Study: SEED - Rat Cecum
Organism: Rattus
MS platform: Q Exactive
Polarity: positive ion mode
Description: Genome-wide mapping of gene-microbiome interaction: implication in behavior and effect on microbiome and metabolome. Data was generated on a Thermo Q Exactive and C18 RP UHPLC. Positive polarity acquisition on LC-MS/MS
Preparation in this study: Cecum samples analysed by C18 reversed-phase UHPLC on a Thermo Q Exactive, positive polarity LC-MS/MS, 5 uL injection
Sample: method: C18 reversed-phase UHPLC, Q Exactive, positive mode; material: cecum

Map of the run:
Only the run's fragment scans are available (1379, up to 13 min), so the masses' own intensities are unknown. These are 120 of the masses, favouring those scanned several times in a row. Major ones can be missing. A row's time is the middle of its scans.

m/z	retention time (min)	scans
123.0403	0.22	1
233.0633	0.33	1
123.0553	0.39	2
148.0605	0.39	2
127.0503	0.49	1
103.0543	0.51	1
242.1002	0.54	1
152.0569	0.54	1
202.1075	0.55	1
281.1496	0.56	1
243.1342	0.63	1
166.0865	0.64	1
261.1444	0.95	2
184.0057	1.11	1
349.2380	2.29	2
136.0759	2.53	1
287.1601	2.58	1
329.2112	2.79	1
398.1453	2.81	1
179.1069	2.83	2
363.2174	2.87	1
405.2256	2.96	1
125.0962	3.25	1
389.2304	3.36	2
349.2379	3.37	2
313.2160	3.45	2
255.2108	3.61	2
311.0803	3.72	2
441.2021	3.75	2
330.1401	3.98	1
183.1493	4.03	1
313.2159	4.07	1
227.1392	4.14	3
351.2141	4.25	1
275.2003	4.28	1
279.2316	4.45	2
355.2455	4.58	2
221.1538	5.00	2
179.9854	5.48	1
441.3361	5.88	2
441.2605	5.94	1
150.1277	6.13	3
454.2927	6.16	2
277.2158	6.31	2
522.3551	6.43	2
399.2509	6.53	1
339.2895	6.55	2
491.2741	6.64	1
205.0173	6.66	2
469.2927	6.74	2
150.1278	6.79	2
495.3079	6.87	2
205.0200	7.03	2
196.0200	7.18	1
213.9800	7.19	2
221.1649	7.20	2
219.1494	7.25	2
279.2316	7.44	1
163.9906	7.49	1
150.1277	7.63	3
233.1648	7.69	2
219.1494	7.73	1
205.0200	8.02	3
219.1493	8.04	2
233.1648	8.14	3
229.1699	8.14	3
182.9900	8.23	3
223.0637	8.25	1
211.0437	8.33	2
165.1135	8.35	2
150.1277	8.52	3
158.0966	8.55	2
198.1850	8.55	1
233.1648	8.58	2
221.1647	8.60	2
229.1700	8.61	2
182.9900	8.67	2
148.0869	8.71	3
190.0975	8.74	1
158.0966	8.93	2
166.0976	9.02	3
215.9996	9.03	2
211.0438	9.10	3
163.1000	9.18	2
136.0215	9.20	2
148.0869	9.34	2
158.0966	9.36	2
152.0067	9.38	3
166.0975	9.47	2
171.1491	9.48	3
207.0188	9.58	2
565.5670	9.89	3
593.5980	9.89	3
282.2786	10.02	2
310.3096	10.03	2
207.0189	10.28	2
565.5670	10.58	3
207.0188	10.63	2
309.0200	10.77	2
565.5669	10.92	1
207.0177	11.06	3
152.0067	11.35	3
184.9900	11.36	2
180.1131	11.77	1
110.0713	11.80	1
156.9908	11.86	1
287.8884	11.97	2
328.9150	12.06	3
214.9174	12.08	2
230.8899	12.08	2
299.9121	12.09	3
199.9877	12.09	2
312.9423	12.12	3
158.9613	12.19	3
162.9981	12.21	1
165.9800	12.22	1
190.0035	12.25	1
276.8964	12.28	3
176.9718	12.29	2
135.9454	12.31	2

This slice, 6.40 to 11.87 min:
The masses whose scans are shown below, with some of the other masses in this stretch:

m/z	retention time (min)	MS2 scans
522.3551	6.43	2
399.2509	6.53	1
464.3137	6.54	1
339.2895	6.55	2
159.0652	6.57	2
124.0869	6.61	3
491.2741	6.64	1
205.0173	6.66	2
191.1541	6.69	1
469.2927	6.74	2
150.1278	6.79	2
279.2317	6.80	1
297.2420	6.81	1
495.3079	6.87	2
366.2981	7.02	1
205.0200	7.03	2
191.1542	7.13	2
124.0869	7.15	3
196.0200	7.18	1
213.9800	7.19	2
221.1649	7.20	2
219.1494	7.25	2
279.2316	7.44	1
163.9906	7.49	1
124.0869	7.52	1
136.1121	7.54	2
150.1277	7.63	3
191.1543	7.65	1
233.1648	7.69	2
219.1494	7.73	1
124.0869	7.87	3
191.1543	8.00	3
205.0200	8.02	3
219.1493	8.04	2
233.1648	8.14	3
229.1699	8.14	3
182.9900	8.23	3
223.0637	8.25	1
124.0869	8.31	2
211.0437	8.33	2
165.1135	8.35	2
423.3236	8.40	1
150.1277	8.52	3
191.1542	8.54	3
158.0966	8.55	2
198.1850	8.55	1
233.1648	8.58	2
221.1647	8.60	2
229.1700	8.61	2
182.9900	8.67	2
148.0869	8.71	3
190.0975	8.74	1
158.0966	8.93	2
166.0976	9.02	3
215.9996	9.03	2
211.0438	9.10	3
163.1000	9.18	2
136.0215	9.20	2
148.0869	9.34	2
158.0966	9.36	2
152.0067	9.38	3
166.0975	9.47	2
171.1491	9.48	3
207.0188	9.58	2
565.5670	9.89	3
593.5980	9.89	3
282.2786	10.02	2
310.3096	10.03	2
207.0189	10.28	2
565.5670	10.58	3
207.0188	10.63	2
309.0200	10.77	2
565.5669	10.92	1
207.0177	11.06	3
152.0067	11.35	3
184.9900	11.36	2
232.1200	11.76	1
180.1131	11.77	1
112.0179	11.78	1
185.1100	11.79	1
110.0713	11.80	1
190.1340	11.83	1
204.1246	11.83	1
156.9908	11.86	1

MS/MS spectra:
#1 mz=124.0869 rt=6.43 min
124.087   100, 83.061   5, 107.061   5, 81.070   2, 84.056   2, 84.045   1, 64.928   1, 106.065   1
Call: Ion formula C6H10N3+; adduct and structure open. Class: Diazines.
Peak assignments:
124.087 C6H10N3+ precursor
107.061 C6H7N2+ (NH3 lost)
84.056 C3H6N3+ (C3H4 lost)
83.061 C4H7N2+ (C2H3N lost)

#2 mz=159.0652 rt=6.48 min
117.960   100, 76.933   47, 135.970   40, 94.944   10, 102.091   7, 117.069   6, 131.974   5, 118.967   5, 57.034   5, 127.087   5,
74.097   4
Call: Likely inorganic or metal-containing ion.

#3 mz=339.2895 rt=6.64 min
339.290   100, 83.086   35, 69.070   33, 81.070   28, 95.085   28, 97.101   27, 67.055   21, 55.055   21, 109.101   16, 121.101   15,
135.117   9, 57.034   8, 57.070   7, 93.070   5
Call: Ion formula C21H39O3+; adduct and structure open.
Peak assignments:
339.290 C21H39O3+ precursor
135.117 C10H15+
121.101 C9H13+
109.101 C8H13+
97.101 C7H13+
95.085 C7H11+
93.070 C7H9+
83.086 C6H11+
81.070 C6H9+
69.070 C5H9+
67.055 C5H7+
57.070 C4H9+
57.034 C3H5O+
55.055 C4H7+

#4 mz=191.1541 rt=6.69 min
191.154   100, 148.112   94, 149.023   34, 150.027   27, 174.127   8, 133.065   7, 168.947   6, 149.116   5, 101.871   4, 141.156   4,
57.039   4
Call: Ion C12H19N2+, likely [M+H]+ of C12H18N2; structure open.
Peak assignments:
191.154 C12H19N2+ precursor
174.127 C12H16N+ (NH3 lost)
148.112 C10H14N+ (C2H5N lost)

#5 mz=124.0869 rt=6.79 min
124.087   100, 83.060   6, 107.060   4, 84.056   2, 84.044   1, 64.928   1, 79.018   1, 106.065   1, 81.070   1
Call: Ion formula C6H10N3+; adduct and structure open. Class: Diazines.
Peak assignments:
124.087 C6H10N3+ precursor
107.060 C6H7N2+ (NH3 lost)
84.056 C3H6N3+ (C3H4 lost)
83.060 C4H7N2+ (C2H3N lost)

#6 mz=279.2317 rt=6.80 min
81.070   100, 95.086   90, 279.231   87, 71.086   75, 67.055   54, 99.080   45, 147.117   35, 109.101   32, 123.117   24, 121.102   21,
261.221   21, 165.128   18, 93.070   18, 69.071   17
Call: Ion formula C18H31O2+; adduct and structure open. Class: Fatty Acyls. May be an in-source fragment.
Peak assignments:
279.231 C18H31O2+ precursor
261.221 C18H29O+ (H2O lost)
165.128 C11H17O+
147.117 C11H15+
123.117 C9H15+
121.102 C9H13+
109.101 C8H13+
99.080 C6H11O+
95.086 C7H11+
93.070 C7H9+
81.070 C6H9+
71.086 C5H11+
69.071 C5H9+
67.055 C5H7+

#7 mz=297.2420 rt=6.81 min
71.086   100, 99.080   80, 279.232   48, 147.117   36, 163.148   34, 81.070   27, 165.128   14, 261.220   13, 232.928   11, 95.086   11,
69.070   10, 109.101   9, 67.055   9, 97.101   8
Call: A weak lead: FA 18:2;O, C18H32O3, [M+H]+.
Peak assignments:
279.232 C18H31O2+ (H2O lost)
261.220 C18H29O+ (2 H2O lost)
165.128 C11H17O+
163.148 C12H19+
147.117 C11H15+
109.101 C8H13+
99.080 C6H11O+
97.101 C7H13+
95.086 C7H11+
81.070 C6H9+
71.086 C5H11+
69.070 C5H9+
67.055 C5H7+

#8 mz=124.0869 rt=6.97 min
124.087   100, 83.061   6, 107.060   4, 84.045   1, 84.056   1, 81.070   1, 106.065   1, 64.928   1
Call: Ion formula C6H10N3+; adduct and structure open. Class: Diazines.
Peak assignments:
124.087 C6H10N3+ precursor
107.060 C6H7N2+ (NH3 lost)
84.056 C3H6N3+ (C3H4 lost)
83.061 C4H7N2+ (C2H3N lost)

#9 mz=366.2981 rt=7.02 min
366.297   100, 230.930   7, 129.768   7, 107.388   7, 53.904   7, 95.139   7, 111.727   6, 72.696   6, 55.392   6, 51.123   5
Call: Ion formula C20H41NNaO3+; adduct and structure open. This ion alone may not settle the call.

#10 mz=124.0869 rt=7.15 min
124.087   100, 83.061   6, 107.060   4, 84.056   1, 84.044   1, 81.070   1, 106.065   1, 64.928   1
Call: Ion formula C6H10N3+; adduct and structure open. Class: Diazines.
Peak assignments:
124.087 C6H10N3+ precursor
107.060 C6H7N2+ (NH3 lost)
84.056 C3H6N3+ (C3H4 lost)
83.061 C4H7N2+ (C2H3N lost)

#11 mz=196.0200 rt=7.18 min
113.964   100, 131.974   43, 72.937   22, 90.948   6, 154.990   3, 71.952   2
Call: Likely inorganic or metal-containing ion.

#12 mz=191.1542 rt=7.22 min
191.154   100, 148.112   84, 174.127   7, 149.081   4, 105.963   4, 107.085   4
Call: Ion C12H19N2+, likely [M+H]+ of C12H18N2; structure open.
Peak assignments:
191.154 C12H19N2+ precursor
174.127 C12H16N+ (NH3 lost)
148.112 C10H14N+ (C2H5N lost)
107.085 C8H11+ (C4H8N2 lost)

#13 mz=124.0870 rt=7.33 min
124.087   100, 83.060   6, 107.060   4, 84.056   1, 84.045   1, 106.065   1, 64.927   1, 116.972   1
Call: Ion formula C6H10N3+; adduct and structure open. Class: Diazines.
Peak assignments:
124.087 C6H10N3+ precursor
107.060 C6H7N2+ (NH3 lost)
84.056 C3H6N3+ (C3H4 lost)
83.060 C4H7N2+ (C2H3N lost)

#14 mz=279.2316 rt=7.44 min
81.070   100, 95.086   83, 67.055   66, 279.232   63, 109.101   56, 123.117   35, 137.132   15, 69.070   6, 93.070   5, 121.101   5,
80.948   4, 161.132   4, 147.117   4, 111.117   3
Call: Ion formula C18H31O2+; adduct and structure open. Class: Fatty Acyls.
Peak assignments:
279.232 C18H31O2+ precursor
137.132 C10H17+
123.117 C9H15+
121.101 C9H13+
109.101 C8H13+
95.086 C7H11+
93.070 C7H9+
81.070 C6H9+
69.070 C5H9+
67.055 C5H7+

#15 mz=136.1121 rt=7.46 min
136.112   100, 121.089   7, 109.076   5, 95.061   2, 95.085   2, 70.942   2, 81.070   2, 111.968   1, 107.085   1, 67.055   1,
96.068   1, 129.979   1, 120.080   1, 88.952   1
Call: Ion formula C9H14N+; adduct and structure open.
Peak assignments:
136.112 C9H14N+ precursor
121.089 C8H11N+•
120.080 C8H10N+ (CH4 lost)
107.085 C8H11+ (CH3N lost)
95.085 C7H11+ (C2H3N lost)
81.070 C6H9+ (C3H5N lost)
67.055 C5H7+ (C4H7N lost)

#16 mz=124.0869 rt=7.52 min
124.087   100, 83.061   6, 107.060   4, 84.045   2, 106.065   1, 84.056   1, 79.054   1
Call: Ion formula C6H10N3+; adduct and structure open. Class: Diazines.
Peak assignments:
124.087 C6H10N3+ precursor
107.060 C6H7N2+ (NH3 lost)
84.056 C3H6N3+ (C3H4 lost)
83.061 C4H7N2+ (C2H3N lost)

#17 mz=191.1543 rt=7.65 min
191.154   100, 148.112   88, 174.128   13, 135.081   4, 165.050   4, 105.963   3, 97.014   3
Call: Ion C12H19N2+, likely [M+H]+ of C12H18N2; structure open.
Peak assignments:
191.154 C12H19N2+ precursor
174.128 C12H16N+ (NH3 lost)
148.112 C10H14N+ (C2H5N lost)

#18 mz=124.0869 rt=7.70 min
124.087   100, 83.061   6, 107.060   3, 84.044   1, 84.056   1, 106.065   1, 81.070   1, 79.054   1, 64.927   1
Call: Ion formula C6H10N3+; adduct and structure open. Class: Diazines.
Peak assignments:
124.087 C6H10N3+ precursor
107.060 C6H7N2+ (NH3 lost)
84.056 C3H6N3+ (C3H4 lost)
83.061 C4H7N2+ (C2H3N lost)

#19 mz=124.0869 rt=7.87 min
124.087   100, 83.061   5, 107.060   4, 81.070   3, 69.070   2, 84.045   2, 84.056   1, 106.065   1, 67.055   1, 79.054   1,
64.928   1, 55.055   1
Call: Ion formula C6H10N3+; adduct and structure open. Class: Diazines.
Peak assignments:
124.087 C6H10N3+ precursor
107.060 C6H7N2+ (NH3 lost)
84.056 C3H6N3+ (C3H4 lost)
83.061 C4H7N2+ (C2H3N lost)
69.070 C5H9+ (CHN3 lost)
67.055 C5H7+ (CH3N3 lost)
55.055 C4H7+ (C2H3N3 lost)

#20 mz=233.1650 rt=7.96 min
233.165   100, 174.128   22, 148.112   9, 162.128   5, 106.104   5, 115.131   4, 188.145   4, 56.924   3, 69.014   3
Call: Ion formula C14H21N2O+; adduct and structure open.
Peak assignments:
233.165 C14H21N2O+ precursor
174.128 C12H16N+ (C2H5NO lost)
162.128 C11H16N+ (C3H5NO lost)
148.112 C10H14N+ (C4H7NO lost)

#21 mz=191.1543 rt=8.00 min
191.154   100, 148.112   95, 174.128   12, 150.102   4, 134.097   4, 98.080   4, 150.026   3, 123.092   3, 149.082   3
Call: Ion C12H19N2+, likely [M+H]+ of C12H18N2; structure open.
Peak assignments:
191.154 C12H19N2+ precursor
174.128 C12H16N+ (NH3 lost)
148.112 C10H14N+ (C2H5N lost)

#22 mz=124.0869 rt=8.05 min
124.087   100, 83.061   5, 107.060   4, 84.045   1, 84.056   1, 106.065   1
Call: Ion formula C6H10N3+; adduct and structure open.
Peak assignments:
124.087 C6H10N3+ precursor
107.060 C6H7N2+ (NH3 lost)
84.056 C3H6N3+ (C3H4 lost)
83.061 C4H7N2+ (C2H3N lost)

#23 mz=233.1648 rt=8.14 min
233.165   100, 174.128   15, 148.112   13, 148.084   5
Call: Ion C14H21N2O+, likely [M+H]+ of C14H20N2O; structure open.
Peak assignments:
233.165 C14H21N2O+ precursor
174.128 C12H16N+ (C2H5NO lost)
148.112 C10H14N+ (C4H7NO lost)

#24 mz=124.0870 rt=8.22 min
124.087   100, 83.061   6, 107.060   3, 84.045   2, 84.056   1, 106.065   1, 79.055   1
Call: Ion formula C6H10N3+; adduct and structure open. Class: Diazines.
Peak assignments:
124.087 C6H10N3+ precursor
107.060 C6H7N2+ (NH3 lost)
84.056 C3H6N3+ (C3H4 lost)
83.061 C4H7N2+ (C2H3N lost)

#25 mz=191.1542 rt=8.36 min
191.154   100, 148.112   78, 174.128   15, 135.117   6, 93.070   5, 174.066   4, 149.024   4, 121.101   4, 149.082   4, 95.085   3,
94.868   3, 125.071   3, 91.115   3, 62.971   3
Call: Ion C12H19N2+, likely [M+H]+ of C12H18N2; structure open.
Peak assignments:
191.154 C12H19N2+ precursor
174.128 C12H16N+ (NH3 lost)
148.112 C10H14N+ (C2H5N lost)
135.117 C10H15+ (C2H4N2 lost)
121.101 C9H13+ (C3H6N2 lost)
95.085 C7H11+ (C5H8N2 lost)
93.070 C7H9+ (C5H10N2 lost)

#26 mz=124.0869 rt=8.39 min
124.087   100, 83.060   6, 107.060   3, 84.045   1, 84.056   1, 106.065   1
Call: Ion formula C6H10N3+; adduct and structure open.
Peak assignments:
124.087 C6H10N3+ precursor
107.060 C6H7N2+ (NH3 lost)
84.056 C3H6N3+ (C3H4 lost)
83.060 C4H7N2+ (C2H3N lost)

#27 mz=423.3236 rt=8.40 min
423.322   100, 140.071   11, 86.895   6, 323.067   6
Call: Ion formula C27H44NaO2+; adduct and structure open. This ion alone may not settle the call.

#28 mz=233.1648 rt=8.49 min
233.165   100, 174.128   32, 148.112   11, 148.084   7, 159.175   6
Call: Ion formula C14H21N2O+; adduct and structure open.
Peak assignments:
233.165 C14H21N2O+ precursor
174.128 C12H16N+ (C2H5NO lost)
148.112 C10H14N+ (C4H7NO lost)

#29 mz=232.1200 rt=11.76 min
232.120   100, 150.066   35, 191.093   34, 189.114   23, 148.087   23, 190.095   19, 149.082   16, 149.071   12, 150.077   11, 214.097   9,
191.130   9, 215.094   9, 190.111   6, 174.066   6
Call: Best ion formula, uncertain: C11H14N5O+.
Peak assignments:
232.120 C11H14N5O+ precursor
215.094 C11H11N4O+ (NH3 lost)
191.093 C9H11N4O+ (C2H3N lost)
189.114 C10H13N4+ (HNCO lost)
174.066 C9H8N3O+ (C2H6N2 lost)
150.077 C6H8N5+ (C5H6O lost)
150.066 C7H8N3O+ (C4H6N2 lost)
149.082 C7H9N4+ (C4H5NO lost)
149.071 C8H9N2O+ (C3H5N3 lost)
148.087 C8H10N3+ (C3H4N2O lost)

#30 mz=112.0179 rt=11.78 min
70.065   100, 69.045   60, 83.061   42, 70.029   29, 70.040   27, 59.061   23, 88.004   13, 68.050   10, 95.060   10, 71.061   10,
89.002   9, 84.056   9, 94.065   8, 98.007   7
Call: No confident match or formula.

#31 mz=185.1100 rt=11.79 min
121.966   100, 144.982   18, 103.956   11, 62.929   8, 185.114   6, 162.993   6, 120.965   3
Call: Likely inorganic or metal-containing ion.

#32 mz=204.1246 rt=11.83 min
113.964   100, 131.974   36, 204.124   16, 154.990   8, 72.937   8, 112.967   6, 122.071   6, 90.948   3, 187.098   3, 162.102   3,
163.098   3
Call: Best ion formula, uncertain: C10H14N5+. This ion alone may not settle the call. Much of the strong signal is not assigned to this ion.

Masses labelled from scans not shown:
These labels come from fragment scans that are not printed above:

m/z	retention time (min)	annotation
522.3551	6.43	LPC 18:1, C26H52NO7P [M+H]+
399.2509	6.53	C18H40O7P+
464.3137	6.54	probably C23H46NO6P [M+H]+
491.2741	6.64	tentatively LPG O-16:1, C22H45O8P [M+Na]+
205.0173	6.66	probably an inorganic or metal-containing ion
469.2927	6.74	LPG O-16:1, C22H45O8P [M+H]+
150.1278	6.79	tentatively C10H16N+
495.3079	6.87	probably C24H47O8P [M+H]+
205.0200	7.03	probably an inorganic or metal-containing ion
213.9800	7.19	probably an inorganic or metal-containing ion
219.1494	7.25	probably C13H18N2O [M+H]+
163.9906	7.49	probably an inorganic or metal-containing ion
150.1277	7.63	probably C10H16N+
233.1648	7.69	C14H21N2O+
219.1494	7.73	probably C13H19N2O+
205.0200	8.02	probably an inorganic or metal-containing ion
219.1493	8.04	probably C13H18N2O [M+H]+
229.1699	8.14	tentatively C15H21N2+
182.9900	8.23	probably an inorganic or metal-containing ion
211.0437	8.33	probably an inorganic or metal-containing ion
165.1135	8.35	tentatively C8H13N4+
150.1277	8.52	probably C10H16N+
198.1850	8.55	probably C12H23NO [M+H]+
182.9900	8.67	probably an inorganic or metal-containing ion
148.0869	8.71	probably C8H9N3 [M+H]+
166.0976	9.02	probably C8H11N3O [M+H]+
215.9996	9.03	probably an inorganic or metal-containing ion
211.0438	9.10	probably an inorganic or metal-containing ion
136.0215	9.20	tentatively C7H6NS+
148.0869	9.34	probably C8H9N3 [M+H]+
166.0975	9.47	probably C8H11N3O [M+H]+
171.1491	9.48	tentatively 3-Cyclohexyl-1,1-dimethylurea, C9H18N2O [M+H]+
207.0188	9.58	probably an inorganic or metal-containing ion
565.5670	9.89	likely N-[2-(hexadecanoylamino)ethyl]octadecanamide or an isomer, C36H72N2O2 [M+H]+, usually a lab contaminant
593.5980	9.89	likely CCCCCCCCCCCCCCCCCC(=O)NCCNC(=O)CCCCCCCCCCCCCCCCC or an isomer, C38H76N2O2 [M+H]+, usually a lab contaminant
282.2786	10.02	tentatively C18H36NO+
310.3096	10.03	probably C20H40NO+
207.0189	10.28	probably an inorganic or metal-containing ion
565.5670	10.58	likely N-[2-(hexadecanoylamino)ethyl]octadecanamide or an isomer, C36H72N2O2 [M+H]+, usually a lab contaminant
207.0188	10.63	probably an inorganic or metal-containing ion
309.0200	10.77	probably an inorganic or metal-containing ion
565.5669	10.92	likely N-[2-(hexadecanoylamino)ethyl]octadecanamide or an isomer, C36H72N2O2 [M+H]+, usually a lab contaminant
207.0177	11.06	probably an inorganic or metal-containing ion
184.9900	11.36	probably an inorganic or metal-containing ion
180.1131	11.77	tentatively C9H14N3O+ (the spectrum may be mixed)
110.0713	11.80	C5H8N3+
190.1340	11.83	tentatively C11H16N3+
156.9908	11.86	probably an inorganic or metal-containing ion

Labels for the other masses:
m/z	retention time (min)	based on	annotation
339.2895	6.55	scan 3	C21H39O3+
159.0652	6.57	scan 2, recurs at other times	probably an inorganic or metal-containing ion (perhaps background, or a peak's tail)
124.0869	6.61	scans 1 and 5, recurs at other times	C6H10N3+ (perhaps background, or a peak's tail)
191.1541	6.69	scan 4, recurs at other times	probably C12H18N2 [M+H]+ (perhaps background, or a peak's tail)
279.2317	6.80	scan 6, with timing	probably [M+H-H2O]+ of the molecule that gives 297.2420 (tentatively FA 18:2;O)
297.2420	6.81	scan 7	tentatively FA 18:2;O, C18H32O3 [M+H]+
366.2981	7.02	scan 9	probably C20H41NNaO3+
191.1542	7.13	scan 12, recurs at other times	probably C12H18N2 [M+H]+ (perhaps background, or a peak's tail)
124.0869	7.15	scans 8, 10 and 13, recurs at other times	C6H10N3+ (perhaps background, or a peak's tail)
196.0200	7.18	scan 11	probably an inorganic or metal-containing ion
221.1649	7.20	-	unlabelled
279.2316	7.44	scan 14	C18H31O2+
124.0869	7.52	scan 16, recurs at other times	C6H10N3+ (perhaps background, or a peak's tail)
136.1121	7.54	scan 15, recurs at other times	C9H14N+ (perhaps background, or a peak's tail)
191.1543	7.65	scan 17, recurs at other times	probably C12H18N2 [M+H]+ (perhaps background, or a peak's tail)
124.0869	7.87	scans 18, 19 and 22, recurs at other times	C6H10N3+ (perhaps background, or a peak's tail)
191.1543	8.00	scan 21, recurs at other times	probably C12H18N2 [M+H]+ (perhaps background, or a peak's tail)
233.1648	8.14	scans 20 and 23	probably C14H20N2O [M+H]+
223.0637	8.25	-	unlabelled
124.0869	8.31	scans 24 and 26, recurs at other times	C6H10N3+ (perhaps background, or a peak's tail)
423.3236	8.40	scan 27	probably C27H44NaO2+
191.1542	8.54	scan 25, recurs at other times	probably C12H18N2 [M+H]+ (perhaps background, or a peak's tail)
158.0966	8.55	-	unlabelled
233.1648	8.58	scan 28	C14H21N2O+
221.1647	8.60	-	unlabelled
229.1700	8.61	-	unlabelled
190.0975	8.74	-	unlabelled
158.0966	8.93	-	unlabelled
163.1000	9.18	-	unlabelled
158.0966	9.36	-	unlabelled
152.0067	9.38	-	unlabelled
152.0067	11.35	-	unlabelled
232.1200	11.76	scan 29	tentatively C11H14N5O+
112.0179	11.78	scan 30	unlabelled
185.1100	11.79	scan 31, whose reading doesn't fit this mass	unlabelled
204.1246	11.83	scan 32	tentatively C10H14N5+ (the spectrum may be mixed)

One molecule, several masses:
- At 6.81 min, 2 masses probably come from one molecule, tentatively FA 18:2;O (C18H32O3): 297.2420 [M+H]+ and 279.2317 [M+H-H2O]+.